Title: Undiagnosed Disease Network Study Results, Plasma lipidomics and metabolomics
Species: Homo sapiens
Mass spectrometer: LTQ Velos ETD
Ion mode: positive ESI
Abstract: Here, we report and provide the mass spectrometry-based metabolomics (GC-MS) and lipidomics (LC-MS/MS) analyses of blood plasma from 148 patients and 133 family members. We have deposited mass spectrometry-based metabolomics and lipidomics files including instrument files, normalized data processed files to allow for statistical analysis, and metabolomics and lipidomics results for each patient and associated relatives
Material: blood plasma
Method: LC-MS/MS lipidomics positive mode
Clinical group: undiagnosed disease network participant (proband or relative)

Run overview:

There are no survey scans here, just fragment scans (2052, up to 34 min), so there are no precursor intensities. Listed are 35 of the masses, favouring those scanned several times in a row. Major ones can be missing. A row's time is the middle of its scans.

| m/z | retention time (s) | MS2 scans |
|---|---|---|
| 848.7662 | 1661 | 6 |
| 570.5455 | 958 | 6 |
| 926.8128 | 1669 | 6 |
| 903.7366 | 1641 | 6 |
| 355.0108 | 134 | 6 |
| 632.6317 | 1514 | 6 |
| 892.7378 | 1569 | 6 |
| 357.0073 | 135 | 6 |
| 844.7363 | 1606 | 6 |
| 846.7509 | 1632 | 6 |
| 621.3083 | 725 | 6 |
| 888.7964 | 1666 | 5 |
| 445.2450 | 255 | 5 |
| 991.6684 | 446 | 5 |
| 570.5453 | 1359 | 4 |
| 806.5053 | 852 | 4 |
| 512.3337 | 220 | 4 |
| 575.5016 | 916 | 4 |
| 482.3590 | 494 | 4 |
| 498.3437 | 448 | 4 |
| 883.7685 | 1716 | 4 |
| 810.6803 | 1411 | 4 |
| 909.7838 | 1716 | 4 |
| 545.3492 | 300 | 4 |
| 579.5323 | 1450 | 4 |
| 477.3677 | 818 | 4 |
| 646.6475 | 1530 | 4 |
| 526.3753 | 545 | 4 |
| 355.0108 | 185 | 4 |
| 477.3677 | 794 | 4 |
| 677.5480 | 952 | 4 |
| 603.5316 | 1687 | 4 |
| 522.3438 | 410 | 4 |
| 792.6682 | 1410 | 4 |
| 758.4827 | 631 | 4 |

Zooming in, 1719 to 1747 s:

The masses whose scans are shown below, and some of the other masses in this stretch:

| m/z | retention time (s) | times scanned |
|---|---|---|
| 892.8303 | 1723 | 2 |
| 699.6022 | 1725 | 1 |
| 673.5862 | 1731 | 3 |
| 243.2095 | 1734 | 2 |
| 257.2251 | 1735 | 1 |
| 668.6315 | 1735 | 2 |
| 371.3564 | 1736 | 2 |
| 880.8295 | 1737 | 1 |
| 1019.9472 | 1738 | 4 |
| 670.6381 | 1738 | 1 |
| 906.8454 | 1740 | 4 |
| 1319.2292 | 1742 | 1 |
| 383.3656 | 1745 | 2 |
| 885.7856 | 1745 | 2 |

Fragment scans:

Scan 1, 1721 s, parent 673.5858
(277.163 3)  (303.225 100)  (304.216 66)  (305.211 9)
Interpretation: Best ion formula, uncertain: C45H78NaO2+. This scan alone may not settle the call.

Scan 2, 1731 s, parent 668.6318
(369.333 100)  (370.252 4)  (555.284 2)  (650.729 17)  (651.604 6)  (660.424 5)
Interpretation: Composition C45H82NO2+; not identified further. This scan alone may not settle the call. Some main peaks are unassigned, so the spectrum may be mixed.

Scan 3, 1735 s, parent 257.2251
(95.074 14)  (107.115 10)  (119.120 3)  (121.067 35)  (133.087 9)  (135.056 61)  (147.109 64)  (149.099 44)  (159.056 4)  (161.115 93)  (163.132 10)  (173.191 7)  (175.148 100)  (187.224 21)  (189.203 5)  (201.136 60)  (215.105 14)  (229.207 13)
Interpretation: Composition C19H29+; not identified further. This scan alone may not settle the call. Some main peaks are unassigned, so the spectrum may be mixed.

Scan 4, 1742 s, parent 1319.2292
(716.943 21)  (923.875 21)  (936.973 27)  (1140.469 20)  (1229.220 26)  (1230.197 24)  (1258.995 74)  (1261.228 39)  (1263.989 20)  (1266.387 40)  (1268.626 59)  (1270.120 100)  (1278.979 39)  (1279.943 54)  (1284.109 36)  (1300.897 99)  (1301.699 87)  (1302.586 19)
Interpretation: Composition C90H160NO4+; not identified further. This ion alone may not settle the call.

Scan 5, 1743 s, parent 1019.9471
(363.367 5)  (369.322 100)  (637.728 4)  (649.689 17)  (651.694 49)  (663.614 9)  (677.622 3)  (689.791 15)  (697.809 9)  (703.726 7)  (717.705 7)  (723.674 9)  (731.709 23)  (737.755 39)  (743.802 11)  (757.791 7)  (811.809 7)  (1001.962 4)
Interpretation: Best ion formula, uncertain: C72H123O2+. This scan alone may not settle the call.

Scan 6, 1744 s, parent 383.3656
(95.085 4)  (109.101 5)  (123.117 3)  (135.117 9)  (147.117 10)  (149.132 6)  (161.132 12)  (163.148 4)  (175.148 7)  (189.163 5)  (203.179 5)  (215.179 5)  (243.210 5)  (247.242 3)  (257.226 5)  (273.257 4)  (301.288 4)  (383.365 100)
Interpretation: Composition C28H47+; not identified further. (p = 1.00).
Peaks: 383.365 C28H47+ (precursor) | 301.288 C22H37+ | 273.257 C20H33+ | 257.226 C19H29+ | 247.242 C18H31+ | 243.210 C18H27+ | 215.179 C16H23+ | 203.179 C15H23+ | 189.163 C14H21+ | 175.148 C13H19+ | 163.148 C12H19+ | 161.132 C12H17+ | 149.132 C11H17+ | 147.117 C11H15+ | 135.117 C10H15+ | 123.117 C9H15+ | 109.101 C8H13+ | 95.085 C7H11+

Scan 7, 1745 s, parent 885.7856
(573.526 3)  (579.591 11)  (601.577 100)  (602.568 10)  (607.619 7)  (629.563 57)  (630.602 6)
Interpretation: Ion C55H106NaO6+, likely [M+Na]+ of C55H106O6; structure open. (p = 0.92). Class: Glycerolipids. This scan alone may not settle the call.
Peaks: 601.577 C37H77O5+

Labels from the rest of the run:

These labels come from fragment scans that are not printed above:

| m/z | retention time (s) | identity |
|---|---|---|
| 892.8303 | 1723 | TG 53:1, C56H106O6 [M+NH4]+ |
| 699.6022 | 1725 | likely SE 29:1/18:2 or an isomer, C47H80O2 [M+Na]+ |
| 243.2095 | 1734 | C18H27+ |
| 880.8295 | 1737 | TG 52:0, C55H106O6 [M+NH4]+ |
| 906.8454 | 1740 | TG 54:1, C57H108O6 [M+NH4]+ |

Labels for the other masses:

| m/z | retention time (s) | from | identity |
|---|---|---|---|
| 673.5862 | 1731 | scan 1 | tentatively C45H78NaO2+ |
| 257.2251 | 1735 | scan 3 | probably C19H29+ (the spectrum may be mixed) |
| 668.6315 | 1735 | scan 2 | probably C45H82NO2+ (the spectrum may be mixed) |
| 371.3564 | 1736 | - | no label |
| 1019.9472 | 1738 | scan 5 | tentatively C72H123O2+ |
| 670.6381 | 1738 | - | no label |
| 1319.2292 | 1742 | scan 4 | probably C90H160NO4+ |
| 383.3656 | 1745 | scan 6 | C28H47+ |
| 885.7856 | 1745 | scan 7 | probably C55H106O6 [M+Na]+ |